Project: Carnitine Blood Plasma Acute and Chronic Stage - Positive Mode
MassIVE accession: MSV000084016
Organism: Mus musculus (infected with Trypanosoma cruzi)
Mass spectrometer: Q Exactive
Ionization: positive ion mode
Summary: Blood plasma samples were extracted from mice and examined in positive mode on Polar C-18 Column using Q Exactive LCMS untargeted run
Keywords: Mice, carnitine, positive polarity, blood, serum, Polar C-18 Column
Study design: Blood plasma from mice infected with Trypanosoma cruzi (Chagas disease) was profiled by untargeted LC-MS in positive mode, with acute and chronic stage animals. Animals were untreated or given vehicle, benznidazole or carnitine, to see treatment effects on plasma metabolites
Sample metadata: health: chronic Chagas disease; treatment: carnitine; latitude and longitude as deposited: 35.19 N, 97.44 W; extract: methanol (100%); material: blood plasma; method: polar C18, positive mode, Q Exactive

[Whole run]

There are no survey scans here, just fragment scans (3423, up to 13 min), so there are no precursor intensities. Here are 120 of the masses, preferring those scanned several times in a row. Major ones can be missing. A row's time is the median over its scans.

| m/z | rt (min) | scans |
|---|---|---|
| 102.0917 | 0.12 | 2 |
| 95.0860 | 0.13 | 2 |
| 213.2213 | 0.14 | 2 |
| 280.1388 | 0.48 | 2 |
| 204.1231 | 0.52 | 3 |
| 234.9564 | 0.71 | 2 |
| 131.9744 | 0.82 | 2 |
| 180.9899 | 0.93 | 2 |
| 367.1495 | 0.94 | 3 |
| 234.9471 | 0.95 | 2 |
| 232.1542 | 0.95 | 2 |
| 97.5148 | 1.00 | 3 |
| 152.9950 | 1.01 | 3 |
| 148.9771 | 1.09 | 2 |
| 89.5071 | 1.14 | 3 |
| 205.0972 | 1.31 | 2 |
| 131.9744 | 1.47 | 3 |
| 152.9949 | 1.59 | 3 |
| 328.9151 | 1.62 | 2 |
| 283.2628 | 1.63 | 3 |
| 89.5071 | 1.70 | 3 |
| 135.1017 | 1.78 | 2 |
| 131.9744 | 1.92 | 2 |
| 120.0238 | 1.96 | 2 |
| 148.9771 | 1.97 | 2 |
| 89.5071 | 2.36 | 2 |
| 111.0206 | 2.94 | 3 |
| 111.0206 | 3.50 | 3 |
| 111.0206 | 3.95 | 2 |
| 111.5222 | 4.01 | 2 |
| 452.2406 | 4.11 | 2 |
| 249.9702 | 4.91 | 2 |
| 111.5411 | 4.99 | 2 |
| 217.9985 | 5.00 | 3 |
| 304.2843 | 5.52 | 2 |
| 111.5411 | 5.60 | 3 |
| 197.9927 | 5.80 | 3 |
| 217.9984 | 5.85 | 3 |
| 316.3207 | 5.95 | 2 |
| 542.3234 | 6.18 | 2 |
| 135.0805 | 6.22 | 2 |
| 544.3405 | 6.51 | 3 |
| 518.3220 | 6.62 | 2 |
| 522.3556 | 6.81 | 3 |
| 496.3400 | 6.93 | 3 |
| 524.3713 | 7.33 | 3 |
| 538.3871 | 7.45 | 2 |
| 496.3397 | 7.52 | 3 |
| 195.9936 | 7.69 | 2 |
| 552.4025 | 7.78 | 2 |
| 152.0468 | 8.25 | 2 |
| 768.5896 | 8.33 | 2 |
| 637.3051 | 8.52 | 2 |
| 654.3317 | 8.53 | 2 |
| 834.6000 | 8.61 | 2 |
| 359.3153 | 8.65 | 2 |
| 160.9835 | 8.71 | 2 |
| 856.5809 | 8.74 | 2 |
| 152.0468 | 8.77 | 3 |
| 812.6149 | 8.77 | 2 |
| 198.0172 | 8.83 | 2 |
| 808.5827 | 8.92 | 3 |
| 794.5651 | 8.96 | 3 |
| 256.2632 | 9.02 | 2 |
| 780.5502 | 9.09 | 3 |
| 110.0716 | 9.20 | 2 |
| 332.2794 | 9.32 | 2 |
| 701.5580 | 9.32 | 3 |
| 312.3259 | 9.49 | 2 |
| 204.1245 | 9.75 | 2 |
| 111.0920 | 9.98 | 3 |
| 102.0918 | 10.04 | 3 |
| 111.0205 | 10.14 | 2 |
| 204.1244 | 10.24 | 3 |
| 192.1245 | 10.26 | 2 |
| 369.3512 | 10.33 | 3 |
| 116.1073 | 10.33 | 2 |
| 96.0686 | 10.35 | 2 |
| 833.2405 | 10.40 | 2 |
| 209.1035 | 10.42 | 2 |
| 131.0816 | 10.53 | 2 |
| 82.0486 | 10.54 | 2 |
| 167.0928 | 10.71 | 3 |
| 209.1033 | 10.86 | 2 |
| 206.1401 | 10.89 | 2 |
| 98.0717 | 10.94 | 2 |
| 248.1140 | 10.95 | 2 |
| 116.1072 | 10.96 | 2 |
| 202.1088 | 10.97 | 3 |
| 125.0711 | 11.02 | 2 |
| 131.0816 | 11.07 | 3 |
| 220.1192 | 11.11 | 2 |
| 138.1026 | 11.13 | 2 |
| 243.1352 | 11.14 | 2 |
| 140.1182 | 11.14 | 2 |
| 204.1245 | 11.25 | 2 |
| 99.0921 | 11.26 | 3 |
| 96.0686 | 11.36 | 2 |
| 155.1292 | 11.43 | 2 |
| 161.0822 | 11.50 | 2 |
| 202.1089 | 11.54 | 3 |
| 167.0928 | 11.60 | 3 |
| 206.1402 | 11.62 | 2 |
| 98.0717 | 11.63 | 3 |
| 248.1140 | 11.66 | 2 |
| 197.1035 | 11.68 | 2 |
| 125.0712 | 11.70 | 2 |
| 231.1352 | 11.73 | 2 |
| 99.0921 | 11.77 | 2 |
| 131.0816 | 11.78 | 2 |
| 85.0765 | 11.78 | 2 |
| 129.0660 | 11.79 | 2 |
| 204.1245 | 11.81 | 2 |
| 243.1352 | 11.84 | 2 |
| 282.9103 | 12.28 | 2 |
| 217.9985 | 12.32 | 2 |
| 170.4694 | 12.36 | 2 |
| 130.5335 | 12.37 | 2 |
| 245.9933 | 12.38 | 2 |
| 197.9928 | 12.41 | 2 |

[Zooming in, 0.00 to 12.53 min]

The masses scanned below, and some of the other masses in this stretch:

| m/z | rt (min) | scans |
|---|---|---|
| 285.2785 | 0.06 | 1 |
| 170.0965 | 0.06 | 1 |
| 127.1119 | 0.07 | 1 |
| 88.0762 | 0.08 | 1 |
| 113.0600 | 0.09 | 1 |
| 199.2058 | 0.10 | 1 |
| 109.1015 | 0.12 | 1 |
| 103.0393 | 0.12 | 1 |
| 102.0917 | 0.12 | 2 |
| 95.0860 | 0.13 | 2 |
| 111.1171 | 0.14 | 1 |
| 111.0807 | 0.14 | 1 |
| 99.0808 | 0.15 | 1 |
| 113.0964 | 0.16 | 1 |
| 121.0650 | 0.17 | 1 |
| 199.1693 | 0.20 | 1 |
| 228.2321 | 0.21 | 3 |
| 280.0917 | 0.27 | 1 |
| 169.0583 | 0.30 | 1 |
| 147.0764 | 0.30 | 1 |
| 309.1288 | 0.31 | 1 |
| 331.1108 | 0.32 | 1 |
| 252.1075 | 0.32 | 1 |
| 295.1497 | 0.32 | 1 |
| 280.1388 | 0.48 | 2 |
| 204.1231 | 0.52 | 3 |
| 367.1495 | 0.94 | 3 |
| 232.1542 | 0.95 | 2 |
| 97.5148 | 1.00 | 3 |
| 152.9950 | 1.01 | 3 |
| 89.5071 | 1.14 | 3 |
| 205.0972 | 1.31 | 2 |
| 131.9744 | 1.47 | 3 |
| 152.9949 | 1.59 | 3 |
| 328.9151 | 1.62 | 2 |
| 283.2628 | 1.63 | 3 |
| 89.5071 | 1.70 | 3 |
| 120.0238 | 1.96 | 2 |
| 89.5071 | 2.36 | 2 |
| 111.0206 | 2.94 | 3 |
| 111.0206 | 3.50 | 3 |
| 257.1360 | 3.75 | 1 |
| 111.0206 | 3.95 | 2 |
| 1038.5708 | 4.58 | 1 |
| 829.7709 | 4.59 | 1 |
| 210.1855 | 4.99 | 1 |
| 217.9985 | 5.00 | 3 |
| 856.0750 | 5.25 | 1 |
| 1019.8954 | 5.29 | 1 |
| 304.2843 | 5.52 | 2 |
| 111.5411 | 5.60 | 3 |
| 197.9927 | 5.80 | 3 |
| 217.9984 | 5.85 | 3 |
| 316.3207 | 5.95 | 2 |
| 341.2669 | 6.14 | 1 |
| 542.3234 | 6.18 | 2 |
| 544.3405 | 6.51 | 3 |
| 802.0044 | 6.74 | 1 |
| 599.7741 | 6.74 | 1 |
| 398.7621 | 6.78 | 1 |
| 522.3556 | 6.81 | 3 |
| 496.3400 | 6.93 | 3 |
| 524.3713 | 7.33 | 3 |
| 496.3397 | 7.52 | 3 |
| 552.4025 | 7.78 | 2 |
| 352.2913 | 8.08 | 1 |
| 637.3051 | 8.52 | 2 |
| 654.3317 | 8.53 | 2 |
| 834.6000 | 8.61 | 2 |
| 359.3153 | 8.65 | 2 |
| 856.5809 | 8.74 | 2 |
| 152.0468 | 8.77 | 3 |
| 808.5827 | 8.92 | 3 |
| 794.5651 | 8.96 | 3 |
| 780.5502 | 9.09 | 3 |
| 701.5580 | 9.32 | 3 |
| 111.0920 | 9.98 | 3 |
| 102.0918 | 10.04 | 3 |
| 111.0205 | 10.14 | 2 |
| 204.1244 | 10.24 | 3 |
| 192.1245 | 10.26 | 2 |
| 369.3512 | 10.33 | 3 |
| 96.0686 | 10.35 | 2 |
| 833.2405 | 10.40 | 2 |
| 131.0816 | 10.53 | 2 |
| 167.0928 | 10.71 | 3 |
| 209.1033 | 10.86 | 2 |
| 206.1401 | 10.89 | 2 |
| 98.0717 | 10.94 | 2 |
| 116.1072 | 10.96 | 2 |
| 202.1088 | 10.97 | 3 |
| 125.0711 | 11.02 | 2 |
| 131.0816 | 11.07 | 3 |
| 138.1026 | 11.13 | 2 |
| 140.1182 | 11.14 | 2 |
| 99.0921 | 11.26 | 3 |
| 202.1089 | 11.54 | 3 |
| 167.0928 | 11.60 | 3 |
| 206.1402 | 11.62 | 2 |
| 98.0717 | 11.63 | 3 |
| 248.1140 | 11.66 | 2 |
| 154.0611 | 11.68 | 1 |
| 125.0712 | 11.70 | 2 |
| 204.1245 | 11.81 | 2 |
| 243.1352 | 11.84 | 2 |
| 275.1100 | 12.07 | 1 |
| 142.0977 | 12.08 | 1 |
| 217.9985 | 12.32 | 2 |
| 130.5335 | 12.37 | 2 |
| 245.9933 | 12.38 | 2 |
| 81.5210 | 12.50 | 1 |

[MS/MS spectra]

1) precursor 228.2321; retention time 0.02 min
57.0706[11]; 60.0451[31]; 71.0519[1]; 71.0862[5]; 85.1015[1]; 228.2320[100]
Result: Ion C14H30NO+, likely [M+H]+ of C14H29NO; structure open. Estimated probability 0.93.
Candidates for C14H29NO [M+H]+, with the chance of each:
  N-dodecylacetamide, CCCCCCCCCCCCNC(C)=O: 0.48
  other: 0.52
Assigned peaks:
  228.2320: precursor
  71.0862: C5H11+ loss of C9H19NO
  60.0451: C2H6NO+ loss of C12H24
  57.0706: C4H9+ loss of C10H21NO

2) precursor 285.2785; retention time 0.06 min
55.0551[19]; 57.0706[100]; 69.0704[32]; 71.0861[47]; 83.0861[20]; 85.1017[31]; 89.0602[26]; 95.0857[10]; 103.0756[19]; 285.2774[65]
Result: Level 3: C18H36O2 | [M+H]+ | Methyl heptadecanoate or isomer | CCCCCCCCCCCCCCCCC(=O)OC Lipid shorthand: FA 17:0 methyl ester. The spectrum does not place double bonds or branches.
Assigned peaks:
  285.2774: precursor
  103.0756: C5H11O2+ loss of C13H26
  95.0857: C7H11+
  83.0861: C6H11+
  71.0861: C5H11+
  69.0704: C5H9+
  57.0706: C4H9+

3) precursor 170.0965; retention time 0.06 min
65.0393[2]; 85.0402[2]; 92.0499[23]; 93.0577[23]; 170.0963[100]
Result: Composition C12H12N+; not identified further. Estimated probability 1.00.
Assigned peaks:
  170.0963: precursor
  93.0577: C6H7N+•
  92.0499: C6H6N+ loss of C6H6
  65.0393: C5H5+ loss of C7H7N

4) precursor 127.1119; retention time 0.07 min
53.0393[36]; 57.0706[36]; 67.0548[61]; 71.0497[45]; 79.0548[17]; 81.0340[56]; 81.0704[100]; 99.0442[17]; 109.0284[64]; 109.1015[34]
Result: Ion C8H15O+, likely [M+H]+ of C8H14O; structure open. Estimated probability 0.93.
Candidates for C8H14O [M+H]+, with the chance of each:
  Oct-1-en-3-one, C=CC(=O)CCCCC: 0.27
  3-ethenylhex-1-en-3-ol, C=CC(O)(C=C)CCC: 0.05
  octa-1,5-dien-4-ol, C=CCC(O)C=CCC: 0.04
  4-methylhepta-1,6-dien-4-ol, C=CCC(C)(O)CC=C: 0.04
  other: 0.60
Assigned peaks:
  109.1015: C8H13+ loss of H2O
  81.0704: C6H9+ loss of C2H6O
  79.0548: C6H7+
  71.0497: C4H7O+ loss of C4H8
  67.0548: C5H7+ loss of C3H8O
  57.0706: C4H9+ loss of C4H6O
  53.0393: C4H5+ loss of C4H10O

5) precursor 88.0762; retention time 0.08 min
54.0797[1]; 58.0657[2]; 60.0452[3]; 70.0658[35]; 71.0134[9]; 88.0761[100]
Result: Ion C4H10NO+, likely [M+H]+ of C4H9NO; structure open. Estimated probability 0.91.
Candidates for C4H9NO [M+H]+, with the chance of each:
  2-(1-Aziridinyl)ethanol, OCCN1CC1: 0.16
  pyrrolidin-3-ol, OC1CCNC1: 0.06
  Morpholine, C1COCCN1: 0.06
  3-aminobutan-2-one, CC(=O)C(C)N: 0.04
  other: 0.68
Assigned peaks:
  88.0761: precursor
  70.0658: C4H8N+ loss of H2O
  60.0452: C2H6NO+ loss of C2H4
  58.0657: C3H8N+ loss of CH2O

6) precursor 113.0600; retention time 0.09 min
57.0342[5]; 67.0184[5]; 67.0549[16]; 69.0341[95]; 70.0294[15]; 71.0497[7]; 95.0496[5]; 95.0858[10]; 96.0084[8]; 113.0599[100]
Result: Composition C6H9O2+; not identified further. Estimated probability 1.00.
Candidates for C6H10O3 [M+H-H2O]+, with the chance of each:
  (Hydroxyethyl)methacrylate, C=C(C)C(=O)OCCO: 0.14
  other: 0.86
Assigned peaks:
  113.0599: precursor
  95.0496: C6H7O+ loss of H2O
  71.0497: C4H7O+ loss of C2H2O
  69.0341: C4H5O+ loss of C2H4O
  67.0549: C5H7+ loss of CH2O2
  67.0184: C4H3O+ loss of C2H6O
  57.0342: C3H5O+ loss of C3H4O

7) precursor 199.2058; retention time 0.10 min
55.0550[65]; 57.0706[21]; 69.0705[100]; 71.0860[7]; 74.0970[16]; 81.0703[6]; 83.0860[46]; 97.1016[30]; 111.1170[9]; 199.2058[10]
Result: Ion C13H27O+, likely [M+H]+ of C13H26O; structure open. Estimated probability 0.98.
Assigned peaks:
  199.2058: precursor
  111.1170: C8H15+ loss of C5H12O
  97.1016: C7H13+ loss of C6H14O
  83.0860: C6H11+ loss of C7H16O
  81.0703: C6H9+
  71.0860: C5H11+ loss of C8H16O
  69.0705: C5H9+ loss of C8H18O
  57.0706: C4H9+ loss of C9H18O
  55.0550: C4H7+ loss of C9H20O

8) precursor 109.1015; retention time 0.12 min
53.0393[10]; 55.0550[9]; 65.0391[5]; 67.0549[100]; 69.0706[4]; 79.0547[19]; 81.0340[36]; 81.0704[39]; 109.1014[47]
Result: Comes out with scan 4, and together they fit one molecule, C8H14O, as [M+H]+ there and [M+H-H2O]+ here. The ion is then C8H13+.
Assigned peaks:
  109.1014: precursor
  81.0704: C6H9+ loss of C2H4
  79.0547: C6H7+ loss of C2H6
  69.0706: C5H9+ loss of C3H4
  67.0549: C5H7+ loss of C3H6
  65.0391: C5H5+ loss of C3H8
  55.0550: C4H7+ loss of C4H6
  53.0393: C4H5+ loss of C4H8

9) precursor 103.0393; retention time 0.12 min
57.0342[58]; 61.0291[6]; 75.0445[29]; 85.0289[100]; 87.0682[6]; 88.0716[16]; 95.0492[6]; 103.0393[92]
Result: Ion C4H7O3+, likely [M+H]+ of C4H6O3; structure open. Estimated probability 0.96.
Candidates for C4H6O3 [M+H]+, with the chance of each:
  2-Oxobutyric acid, CCC(=O)C(=O)O: 0.12
  3-hydroxy-2-methoxyprop-2-enal, COC(C=O)=CO: 0.10
  Methyl pyruvate, COC(=O)C(C)=O: 0.05
  Acetoacetic acid, CC(=O)CC(=O)O: 0.04
  other: 0.69
Assigned peaks:
  103.0393: precursor
  85.0289: C4H5O2+ loss of H2O
  75.0445: C3H7O2+ loss of CO
  61.0291: C2H5O2+ loss of C2H2O
  57.0342: C3H5O+ loss of CH2O2

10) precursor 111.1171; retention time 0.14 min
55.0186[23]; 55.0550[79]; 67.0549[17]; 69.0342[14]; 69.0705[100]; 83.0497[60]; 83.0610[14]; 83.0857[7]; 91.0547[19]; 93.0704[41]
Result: Composition C8H15+; not identified further. Estimated probability 1.00.
Assigned peaks:
  83.0857: C6H11+ loss of C2H4
  69.0705: C5H9+ loss of C3H6
  67.0549: C5H7+ loss of C3H8
  55.0550: C4H7+ loss of C4H8

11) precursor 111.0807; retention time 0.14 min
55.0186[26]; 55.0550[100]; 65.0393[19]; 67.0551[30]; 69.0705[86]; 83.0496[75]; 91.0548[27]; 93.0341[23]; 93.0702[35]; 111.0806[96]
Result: Composition C7H11O+; not identified further. May be an in-source fragment. Estimated probability 1.00.
Assigned peaks:
  111.0806: precursor
  93.0702: C7H9+ loss of H2O
  83.0496: C5H7O+ loss of C2H4
  69.0705: C5H9+ loss of C2H2O
  67.0551: C5H7+ loss of C2H4O
  65.0393: C5H5+ loss of C2H6O
  55.0550: C4H7+ loss of C3H4O
  55.0186: C3H3O+ loss of C4H8

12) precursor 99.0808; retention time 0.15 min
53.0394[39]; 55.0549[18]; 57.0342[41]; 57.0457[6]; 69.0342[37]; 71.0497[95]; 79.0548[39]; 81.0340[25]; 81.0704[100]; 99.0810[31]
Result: Composition C6H11O+; not identified further. Estimated probability 1.00.
Assigned peaks:
  99.0810: precursor
  81.0704: C6H9+ loss of H2O
  71.0497: C4H7O+ loss of C2H4
  69.0342: C4H5O+ loss of C2H6
  57.0342: C3H5O+ loss of C3H6
  55.0549: C4H7+ loss of C2H4O
  53.0394: C4H5+ loss of C2H6O

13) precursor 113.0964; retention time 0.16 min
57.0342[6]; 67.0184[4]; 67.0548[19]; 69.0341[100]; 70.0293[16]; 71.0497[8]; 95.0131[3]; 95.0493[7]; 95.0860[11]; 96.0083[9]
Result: Ion C7H13O+, likely [M+H]+ of C7H12O; structure open. Estimated probability 0.98.
Candidates for C7H12O [M+H]+, with the chance of each:
  4-Heptenal, CCC=CCCC=O: 0.26
  1,6-Heptadien-4-ol, C=CCC(O)CC=C: 0.04
  other: 0.70
Assigned peaks:
  95.0860: C7H11+ loss of H2O
  71.0497: C4H7O+ loss of C3H6
  69.0341: C4H5O+ loss of C3H8
  67.0548: C5H7+ loss of C2H6O
  57.0342: C3H5O+ loss of C4H8

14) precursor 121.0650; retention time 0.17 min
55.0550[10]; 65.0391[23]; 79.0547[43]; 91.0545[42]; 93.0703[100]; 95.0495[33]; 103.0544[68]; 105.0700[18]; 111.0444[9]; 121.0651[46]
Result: Composition C8H9O+; not identified further. Estimated probability 1.00.
Assigned peaks:
  121.0651: precursor
  103.0544: C8H7+ loss of H2O
  95.0495: C6H7O+ loss of C2H2
  93.0703: C7H9+ loss of CO
  91.0545: C7H7+ loss of CH2O
  79.0547: C6H7+ loss of C2H2O
  65.0391: C5H5+ loss of C3H4O
  55.0550: C4H7+ loss of C4H2O

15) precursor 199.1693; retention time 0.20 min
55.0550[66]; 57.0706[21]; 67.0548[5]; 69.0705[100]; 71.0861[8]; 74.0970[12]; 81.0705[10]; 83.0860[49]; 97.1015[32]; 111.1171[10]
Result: Composition C12H23O2+; not identified further. Estimated probability 1.00.
Assigned peaks:
  111.1171: C8H15+ loss of C4H8O2
  97.1015: C7H13+ loss of C5H10O2
  83.0860: C6H11+ loss of C6H12O2
  81.0705: C6H9+ loss of C6H14O2
  71.0861: C5H11+ loss of C7H12O2
  69.0705: C5H9+ loss of C7H14O2
  67.0548: C5H7+ loss of C7H16O2
  57.0706: C4H9+ loss of C8H14O2
  55.0550: C4H7+ loss of C8H16O2

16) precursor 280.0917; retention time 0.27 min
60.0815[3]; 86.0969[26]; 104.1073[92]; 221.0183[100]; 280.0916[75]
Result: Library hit: Glycero-3-phosphocholine; C8H20NO6P; [M+Na]+; C[N+](C)(C)CCOP(=O)([O-])OCC(O)CO.
Assigned peaks:
  280.0916: precursor
  221.0183: C5H11NaO6P+ (*CCOP(=O)([O-])OCC(O)CO)
  104.1073: C5H14NO+ choline
  86.0969: C5H12N+ loss of C3H8NaO6P
  60.0815: C3H10N+ protonated trimethylamine

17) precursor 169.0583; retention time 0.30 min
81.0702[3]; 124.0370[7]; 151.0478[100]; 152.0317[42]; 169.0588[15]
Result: Glutamine, NC(=O)CCC(N)C(=O)O; C5H10N2O3, [M+Na]+. No standard was run. Estimated probability 0.93.
Candidates for C5H10N2O3 [M+Na]+, with the chance of each:
  Glutamine, NC(=O)CCC(N)C(=O)O: 0.93
  other: 0.07
Assigned peaks:
  169.0588: precursor
  152.0317: C5H7NNaO3+ loss of NH3
  151.0478: C5H8N2NaO2+ loss of H2O
  124.0370: C4H7NNaO2+ loss of CH3NO

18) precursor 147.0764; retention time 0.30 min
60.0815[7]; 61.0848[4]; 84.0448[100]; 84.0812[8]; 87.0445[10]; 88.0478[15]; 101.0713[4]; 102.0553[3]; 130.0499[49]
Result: Elutes with scan 17, and together they fit one molecule, C5H10N2O3, as [M+Na]+ there and [M+H]+ here. [M+H]+, C5H10N2O3, C(N)(CCC(=N)O)C(=O)O, Glutamine [level 2].
Assigned peaks:
  130.0499: C5H8NO3+ loss of NH3
  102.0553: C4H8NO2+ loss of CH3NO
  101.0713: C4H9N2O+ loss of CH2O2
  84.0448: C4H6NO+ loss of CH5NO2

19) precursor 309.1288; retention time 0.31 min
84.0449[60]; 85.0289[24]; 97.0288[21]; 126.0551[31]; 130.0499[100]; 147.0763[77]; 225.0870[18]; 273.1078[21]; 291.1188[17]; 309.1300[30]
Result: Ion C11H21N2O8+, likely [M+H]+ of C11H20N2O8; structure open. Estimated probability 0.97.
Candidates for C11H20N2O8 [M+H]+, with the chance of each:
  NC(=O)CCC(NCC1(O)OCC(O)C(O)C1O)C(=O)O: 0.12
  NC(=O)CCC(NCC(=O)C(O)C(O)C(O)CO)C(=O)O: 0.10
  NC(=O)CCC(NC(C=O)C(O)C(O)C(O)CO)C(=O)O (in silico): 0.09
  NC(=O)CCC(NC1OC(CO)C(O)C(O)C1O)C(=O)O: 0.05
  other: 0.64
Assigned peaks:
  309.1300: precursor
  291.1188: C11H19N2O7+ loss of H2O
  273.1078: C11H17N2O6+ loss of 2 H2O
  225.0870: C10H13N2O4+
  147.0763: C5H11N2O3+ loss of C6H10O5
  130.0499: C5H8NO3+ loss of C6H13NO5
  126.0551: C6H8NO2+ loss of C5H13NO6
  97.0288: C5H5O2+
  85.0289: C4H5O2+
  84.0449: C4H6NO+

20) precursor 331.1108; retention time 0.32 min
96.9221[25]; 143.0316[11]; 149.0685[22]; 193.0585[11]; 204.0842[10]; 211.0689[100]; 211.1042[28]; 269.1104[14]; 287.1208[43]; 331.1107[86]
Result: Elutes with scan 19, and the two masses fit one molecule, C11H20N2O8, as [M+H]+ there and [M+Na]+ here. The ion is then C11H20N2NaO8+.
Candidates for C11H20N2O8 [M+Na]+, with the chance of each:
  NC(=O)CCC(NC(C=O)C(O)C(O)C(O)CO)C(=O)O (in silico): 0.14
  NC(CCC(=O)NC(C=O)C(O)C(O)C(O)CO)C(=O)O: 0.04
  other: 0.82
Assigned peaks:
  331.1107: precursor
  287.1208: C10H20N2NaO6+ loss of CO2
  269.1104: C10H18N2NaO5+ loss of CH2O3
  211.0689: C7H12N2NaO4+ loss of C4H8O4
  204.0842: C6H15NNaO5+ loss of C5H5NO3
  193.0585: C7H10N2NaO3+ loss of C4H10O5
  149.0685: C6H10N2NaO+ loss of C5H10O7
  143.0316: C4H8NaO4+ loss of C7H12N2O4

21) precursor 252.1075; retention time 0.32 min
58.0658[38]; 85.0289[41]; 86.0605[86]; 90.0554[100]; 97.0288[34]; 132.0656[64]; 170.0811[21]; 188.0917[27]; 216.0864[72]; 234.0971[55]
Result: Ion C9H18NO7+, likely [M+H]+ of C9H17NO7; structure open. Estimated probability 0.99.
Candidates for C9H17NO7 [M+H]+, with the chance of each:
  CC(NC(C=O)C(O)C(O)C(O)CO)C(=O)O: 0.10
  N-(1-deoxy-fructopyranos-1-yl)-alanine betaine, CC(NCC1(O)OCC(O)C(O)C1O)C(=O)O: 0.06
  N-(1-Deoxy-1-fructosyl)alanine, CC(NCC1(O)OC(CO)C(O)C1O)C(=O)O: 0.05
  other: 0.79
Assigned peaks:
  234.0971: C9H16NO6+ loss of H2O
  216.0864: C9H14NO5+ loss of 2 H2O
  188.0917: C8H14NO4+ loss of CH2O2 + H2O
  170.0811: C8H12NO3+
  132.0656: C5H10NO3+ loss of C4H8O4
  97.0288: C5H5O2+
  90.0554: C3H8NO2+ loss of C6H10O5
  86.0605: C4H8NO+ loss of C5H10O6
  85.0289: C4H5O2+ loss of C5H13NO5
  58.0658: C3H8N+ loss of C6H10O7

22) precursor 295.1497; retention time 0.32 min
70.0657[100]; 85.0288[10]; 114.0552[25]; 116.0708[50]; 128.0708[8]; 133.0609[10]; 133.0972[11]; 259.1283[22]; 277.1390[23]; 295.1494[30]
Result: Ion C11H23N2O7+, likely [M+H]+ of C11H22N2O7; structure open. Estimated probability 0.98.
Assigned peaks:
  295.1494: precursor
  277.1390: C11H21N2O6+ loss of H2O
  259.1283: C11H19N2O5+ loss of 2 H2O
  133.0972: C5H13N2O2+ loss of C6H10O5
  133.0609: C4H9N2O3+ loss of C7H14O4
  128.0708: C6H10NO2+ loss of C5H13NO5
  116.0708: C5H10NO2+ loss of C6H13NO5
  114.0552: C5H8NO2+ loss of C6H15NO5
  85.0288: C4H5O2+
  70.0657: C4H8N+

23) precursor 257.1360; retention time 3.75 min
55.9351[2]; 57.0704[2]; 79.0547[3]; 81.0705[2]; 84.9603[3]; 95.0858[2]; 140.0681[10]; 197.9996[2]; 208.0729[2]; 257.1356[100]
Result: Fragments with one fitting formula: 95.0858 C7H11+, 81.0705 C6H9+, 79.0547 C6H7+, 57.0704 C4H9+.

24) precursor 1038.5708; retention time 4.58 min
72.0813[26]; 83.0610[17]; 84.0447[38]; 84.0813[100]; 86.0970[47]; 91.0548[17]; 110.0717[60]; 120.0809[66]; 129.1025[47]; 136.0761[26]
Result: Best ion formula, uncertain: C49H76N13O12+. Estimated probability 0.73.
Assigned peaks:
  136.0761: C8H10NO+
  129.1025: C6H13N2O+
  120.0809: C8H10N+
  110.0717: C5H8N3+
  91.0548: C7H7+
  86.0970: C5H12N+
  84.0813: C5H10N+
  84.0447: C4H6NO+
  83.0610: C4H7N2+
  72.0813: C4H10N+

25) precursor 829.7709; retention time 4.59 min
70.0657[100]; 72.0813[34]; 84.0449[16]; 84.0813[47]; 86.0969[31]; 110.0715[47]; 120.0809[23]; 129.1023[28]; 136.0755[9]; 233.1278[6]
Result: Fragments with one fitting formula: 120.0809 C8H10N+, 110.0715 C5H8N3+, 86.0969 C5H12N+, 84.0813 C5H10N+, 84.0449 C4H6NO+, 72.0813 C4H10N+, 70.0657 C4H8N+. Commonly read as 120.0809 (phenylalanine immonium), 110.0715 (histidine immonium), 86.0969 (leucine or isoleucine immonium), though other structures fit.

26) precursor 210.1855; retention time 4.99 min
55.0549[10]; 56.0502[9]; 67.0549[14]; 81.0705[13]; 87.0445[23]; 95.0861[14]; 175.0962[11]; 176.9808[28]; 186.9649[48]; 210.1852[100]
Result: Composition C13H24NO+; not identified further. This scan alone may not settle the call.

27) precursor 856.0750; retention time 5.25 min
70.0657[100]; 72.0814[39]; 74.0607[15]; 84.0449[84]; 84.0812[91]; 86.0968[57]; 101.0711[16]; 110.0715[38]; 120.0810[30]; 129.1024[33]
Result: Fragments with one fitting formula: 120.0810 C8H10N+, 110.0715 C5H8N3+, 101.0711 C4H9N2O+, 86.0968 C5H12N+, 84.0812 C5H10N+, 84.0449 C4H6NO+, 74.0607 C3H8NO+, 72.0814 C4H10N+, 70.0657 C4H8N+. Commonly read as 120.0810 (phenylalanine immonium), 110.0715 (histidine immonium), 86.0968 (leucine or isoleucine immonium), though other structures fit.

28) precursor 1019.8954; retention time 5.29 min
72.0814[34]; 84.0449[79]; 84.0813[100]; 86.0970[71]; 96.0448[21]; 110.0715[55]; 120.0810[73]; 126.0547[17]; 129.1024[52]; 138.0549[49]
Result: Fragments with one fitting formula: 120.0810 C8H10N+, 110.0715 C5H8N3+, 96.0448 C5H6NO+, 86.0970 C5H12N+, 84.0813 C5H10N+, 84.0449 C4H6NO+, 72.0814 C4H10N+. Commonly read as 120.0810 (phenylalanine immonium), 110.0715 (histidine immonium), 86.0970 (leucine or isoleucine immonium), though other structures fit.

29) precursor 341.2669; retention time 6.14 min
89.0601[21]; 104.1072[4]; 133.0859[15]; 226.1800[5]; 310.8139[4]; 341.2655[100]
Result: Fragments with one fitting formula: 104.1072 C5H14NO+, 89.0601 C4H9O2+. Commonly read as 104.1072 (choline), 89.0601 (polyethylene glycol unit), though other structures fit.

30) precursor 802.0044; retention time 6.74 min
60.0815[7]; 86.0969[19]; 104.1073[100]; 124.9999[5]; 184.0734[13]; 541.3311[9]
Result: Fragments with one fitting formula: 104.1073 C5H14NO+, 86.0969 C5H12N+, 60.0815 C3H10N+. Commonly read as 104.1073 (choline), though other structures fit.

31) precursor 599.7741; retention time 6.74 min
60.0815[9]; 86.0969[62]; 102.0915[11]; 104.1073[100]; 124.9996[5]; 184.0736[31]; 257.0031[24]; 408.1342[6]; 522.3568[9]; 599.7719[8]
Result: Fragments with one fitting formula: 104.1073 C5H14NO+, 102.0915 C5H12NO+, 86.0969 C5H12N+, 60.0815 C3H10N+. Commonly read as 104.1073 (choline), though other structures fit.

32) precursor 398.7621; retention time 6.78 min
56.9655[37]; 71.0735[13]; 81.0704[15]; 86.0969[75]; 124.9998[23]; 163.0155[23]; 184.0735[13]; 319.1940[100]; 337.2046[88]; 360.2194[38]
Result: Fragments with one fitting formula: 86.0969 C5H12N+, 81.0704 C6H9+.

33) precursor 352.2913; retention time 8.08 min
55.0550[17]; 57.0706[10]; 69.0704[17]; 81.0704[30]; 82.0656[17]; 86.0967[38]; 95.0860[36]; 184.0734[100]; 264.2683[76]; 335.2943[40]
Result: Fragments with one fitting formula: 95.0860 C7H11+, 86.0967 C5H12N+, 82.0656 C5H8N+, 81.0704 C6H9+, 69.0704 C5H9+, 57.0706 C4H9+, 55.0550 C4H7+.

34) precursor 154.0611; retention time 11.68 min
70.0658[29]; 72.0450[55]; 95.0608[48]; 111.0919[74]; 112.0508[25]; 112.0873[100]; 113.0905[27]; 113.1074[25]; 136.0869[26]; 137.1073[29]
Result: Best ion formula, uncertain: C6H8N3O2+.

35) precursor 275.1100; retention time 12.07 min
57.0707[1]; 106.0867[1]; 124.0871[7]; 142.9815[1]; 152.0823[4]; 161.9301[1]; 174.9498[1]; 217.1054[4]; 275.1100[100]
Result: Fragments with one fitting formula: 152.0823 C7H10N3O+, 124.0871 C6H10N3+, 106.0867 C4H12NO2+, 57.0707 C4H9+. Candidate ion formulas, none certain: C8H15N6O5+, score 0.35.

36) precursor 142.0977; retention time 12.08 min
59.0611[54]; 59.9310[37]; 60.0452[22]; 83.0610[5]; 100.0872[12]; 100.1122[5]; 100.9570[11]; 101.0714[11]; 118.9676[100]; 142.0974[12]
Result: Composition C6H12N3O+; not identified further.

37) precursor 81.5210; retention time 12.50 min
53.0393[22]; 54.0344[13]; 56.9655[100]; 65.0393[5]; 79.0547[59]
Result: Not annotated.

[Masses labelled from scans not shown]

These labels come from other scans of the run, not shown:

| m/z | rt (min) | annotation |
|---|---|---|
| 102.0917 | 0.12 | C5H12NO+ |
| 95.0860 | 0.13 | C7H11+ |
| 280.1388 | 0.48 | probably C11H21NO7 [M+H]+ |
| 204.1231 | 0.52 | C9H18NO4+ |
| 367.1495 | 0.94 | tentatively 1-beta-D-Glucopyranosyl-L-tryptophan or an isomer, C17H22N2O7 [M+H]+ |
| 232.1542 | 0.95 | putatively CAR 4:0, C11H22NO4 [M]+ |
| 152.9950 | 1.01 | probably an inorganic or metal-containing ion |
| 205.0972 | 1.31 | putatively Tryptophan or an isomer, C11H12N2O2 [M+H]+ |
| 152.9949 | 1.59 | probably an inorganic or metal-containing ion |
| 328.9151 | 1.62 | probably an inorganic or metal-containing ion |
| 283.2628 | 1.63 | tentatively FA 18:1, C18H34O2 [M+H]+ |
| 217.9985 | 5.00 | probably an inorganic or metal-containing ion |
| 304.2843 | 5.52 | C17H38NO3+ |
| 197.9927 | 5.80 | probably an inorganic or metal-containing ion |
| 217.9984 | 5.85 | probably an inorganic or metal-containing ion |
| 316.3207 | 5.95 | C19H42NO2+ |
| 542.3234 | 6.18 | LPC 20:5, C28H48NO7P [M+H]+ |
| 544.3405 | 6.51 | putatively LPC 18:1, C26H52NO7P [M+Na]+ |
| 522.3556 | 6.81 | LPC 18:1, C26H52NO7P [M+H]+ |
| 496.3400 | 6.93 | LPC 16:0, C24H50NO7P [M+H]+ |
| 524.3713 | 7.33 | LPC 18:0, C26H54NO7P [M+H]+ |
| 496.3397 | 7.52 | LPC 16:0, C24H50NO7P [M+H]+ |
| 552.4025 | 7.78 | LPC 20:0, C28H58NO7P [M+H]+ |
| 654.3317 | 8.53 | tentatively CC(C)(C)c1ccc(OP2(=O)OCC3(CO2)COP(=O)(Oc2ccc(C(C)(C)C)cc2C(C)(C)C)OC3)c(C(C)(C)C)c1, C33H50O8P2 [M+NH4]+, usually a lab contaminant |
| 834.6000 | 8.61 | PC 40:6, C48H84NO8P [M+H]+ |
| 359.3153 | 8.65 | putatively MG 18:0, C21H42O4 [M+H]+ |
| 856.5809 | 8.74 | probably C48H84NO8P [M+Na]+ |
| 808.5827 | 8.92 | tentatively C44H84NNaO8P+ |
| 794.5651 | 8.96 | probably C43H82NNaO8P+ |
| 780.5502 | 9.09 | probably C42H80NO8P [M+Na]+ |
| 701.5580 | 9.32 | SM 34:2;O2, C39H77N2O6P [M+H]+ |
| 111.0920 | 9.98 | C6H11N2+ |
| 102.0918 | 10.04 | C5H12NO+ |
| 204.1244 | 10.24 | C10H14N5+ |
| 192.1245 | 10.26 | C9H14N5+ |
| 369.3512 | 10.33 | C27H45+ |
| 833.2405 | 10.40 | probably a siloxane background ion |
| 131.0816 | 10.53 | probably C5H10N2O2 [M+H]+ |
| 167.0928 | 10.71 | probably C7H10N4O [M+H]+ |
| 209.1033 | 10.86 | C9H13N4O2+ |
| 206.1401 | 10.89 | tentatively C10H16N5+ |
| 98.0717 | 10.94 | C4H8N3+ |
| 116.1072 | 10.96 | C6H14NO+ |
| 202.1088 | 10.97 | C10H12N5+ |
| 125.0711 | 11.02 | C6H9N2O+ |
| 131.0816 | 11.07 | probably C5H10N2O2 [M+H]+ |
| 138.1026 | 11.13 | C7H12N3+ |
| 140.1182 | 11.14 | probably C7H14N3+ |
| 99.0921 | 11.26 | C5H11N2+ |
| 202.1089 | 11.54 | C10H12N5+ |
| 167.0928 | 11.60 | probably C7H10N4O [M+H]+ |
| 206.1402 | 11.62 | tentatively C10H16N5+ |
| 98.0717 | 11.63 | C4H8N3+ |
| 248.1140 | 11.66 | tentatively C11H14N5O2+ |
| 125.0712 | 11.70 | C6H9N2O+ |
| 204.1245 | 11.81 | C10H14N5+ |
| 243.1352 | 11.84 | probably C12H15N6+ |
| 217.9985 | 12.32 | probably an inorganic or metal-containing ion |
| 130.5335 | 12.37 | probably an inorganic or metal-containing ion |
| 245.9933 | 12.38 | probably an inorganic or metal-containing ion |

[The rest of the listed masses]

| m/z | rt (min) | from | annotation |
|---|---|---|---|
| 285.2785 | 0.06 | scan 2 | tentatively Methyl heptadecanoate or an isomer, C18H36O2 [M+H]+, often an added standard |
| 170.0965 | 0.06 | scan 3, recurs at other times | C12H12N+ (perhaps background, or a peak's tail) |
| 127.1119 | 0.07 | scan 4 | probably C8H14O [M+H]+ |
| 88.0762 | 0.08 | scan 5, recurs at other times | probably C4H9NO [M+H]+ (perhaps background, or a peak's tail) |
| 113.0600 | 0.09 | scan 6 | C6H9O2+ |
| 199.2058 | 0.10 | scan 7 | probably C13H26O [M+H]+ |
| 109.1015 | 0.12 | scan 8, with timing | probably [M+H-H2O]+ of the molecule that gives 127.1119 (C8H14O) |
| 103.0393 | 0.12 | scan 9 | probably C4H6O3 [M+H]+ |
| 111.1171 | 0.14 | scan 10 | C8H15+ |
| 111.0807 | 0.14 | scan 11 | C7H11O+ |
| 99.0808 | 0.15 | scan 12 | C6H11O+ |
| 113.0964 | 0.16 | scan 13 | probably C7H12O [M+H]+ |
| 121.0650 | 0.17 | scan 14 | C8H9O+ |
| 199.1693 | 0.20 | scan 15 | C12H23O2+ |
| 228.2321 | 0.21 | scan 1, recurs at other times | probably C14H29NO [M+H]+ (perhaps background, or a peak's tail) |
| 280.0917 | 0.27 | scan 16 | putatively Glycero-3-phosphocholine, C8H20NO6P [M+Na]+ |
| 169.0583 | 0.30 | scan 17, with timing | probably [M+Na]+ of the molecule that gives 147.0764 (putatively Glutamine) |
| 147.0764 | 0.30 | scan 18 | putatively Glutamine, C5H10N2O3 [M+H]+ |
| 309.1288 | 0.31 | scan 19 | probably C11H20N2O8 [M+H]+ |
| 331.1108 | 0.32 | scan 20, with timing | probably [M+Na]+ of the molecule that gives 309.1288 (C11H20N2O8) |
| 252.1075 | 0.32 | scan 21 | probably C9H17NO7 [M+H]+ |
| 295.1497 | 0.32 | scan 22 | probably C11H22N2O7 [M+H]+ |
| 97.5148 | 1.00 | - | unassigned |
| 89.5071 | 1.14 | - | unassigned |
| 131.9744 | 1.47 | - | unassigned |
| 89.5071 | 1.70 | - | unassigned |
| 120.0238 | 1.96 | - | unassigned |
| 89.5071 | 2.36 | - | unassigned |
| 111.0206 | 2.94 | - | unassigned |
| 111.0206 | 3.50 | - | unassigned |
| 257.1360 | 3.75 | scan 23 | unassigned |
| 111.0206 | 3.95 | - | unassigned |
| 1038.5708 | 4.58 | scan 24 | tentatively C49H76N13O12+ |
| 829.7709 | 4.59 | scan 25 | unassigned |
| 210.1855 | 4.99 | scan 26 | probably C13H24NO+ |
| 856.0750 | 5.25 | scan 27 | unassigned |
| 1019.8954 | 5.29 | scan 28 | unassigned |
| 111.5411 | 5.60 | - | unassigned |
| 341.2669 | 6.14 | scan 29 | unassigned |
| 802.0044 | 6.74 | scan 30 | unassigned |
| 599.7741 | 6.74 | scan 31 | unassigned |
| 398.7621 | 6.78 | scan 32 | unassigned |
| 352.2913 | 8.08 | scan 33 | unassigned |
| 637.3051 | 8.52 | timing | probably [M+H]+ of the molecule that gives 654.3317 (C33H50O8P2), usually a lab contaminant |
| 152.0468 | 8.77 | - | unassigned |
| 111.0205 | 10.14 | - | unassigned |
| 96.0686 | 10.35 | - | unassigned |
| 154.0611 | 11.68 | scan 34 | tentatively C6H8N3O2+ |
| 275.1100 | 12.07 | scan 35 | unassigned |
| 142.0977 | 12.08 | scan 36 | probably C6H12N3O+ |
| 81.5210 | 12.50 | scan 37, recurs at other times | unassigned (perhaps background, or a peak's tail) |

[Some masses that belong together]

- At 0.07 min, 2 masses probably come from one molecule, C8H14O: 127.1119 [M+H]+ and 109.1015 [M+H-H2O]+.
- At 0.30 min, 2 masses probably come from one molecule, putatively Glutamine (C5H10N2O3): 147.0764 [M+H]+ and 169.0583 [M+Na]+.
- At 0.31 min, 2 masses probably come from one molecule, C11H20N2O8: 309.1288 [M+H]+ and 331.1108 [M+Na]+.
- At 8.53 min, 2 masses probably come from one molecule, tentatively CC(C)(C)c1ccc(OP2(=O)OCC3(CO2)COP(=O)(Oc2ccc(C(C)(C)C)cc2C(C)(C)C)OC3)c(C(C)(C)C)c1 (C33H50O8P2), usually a lab contaminant: 654.3317 [M+NH4]+ and 637.3051 [M+H]+.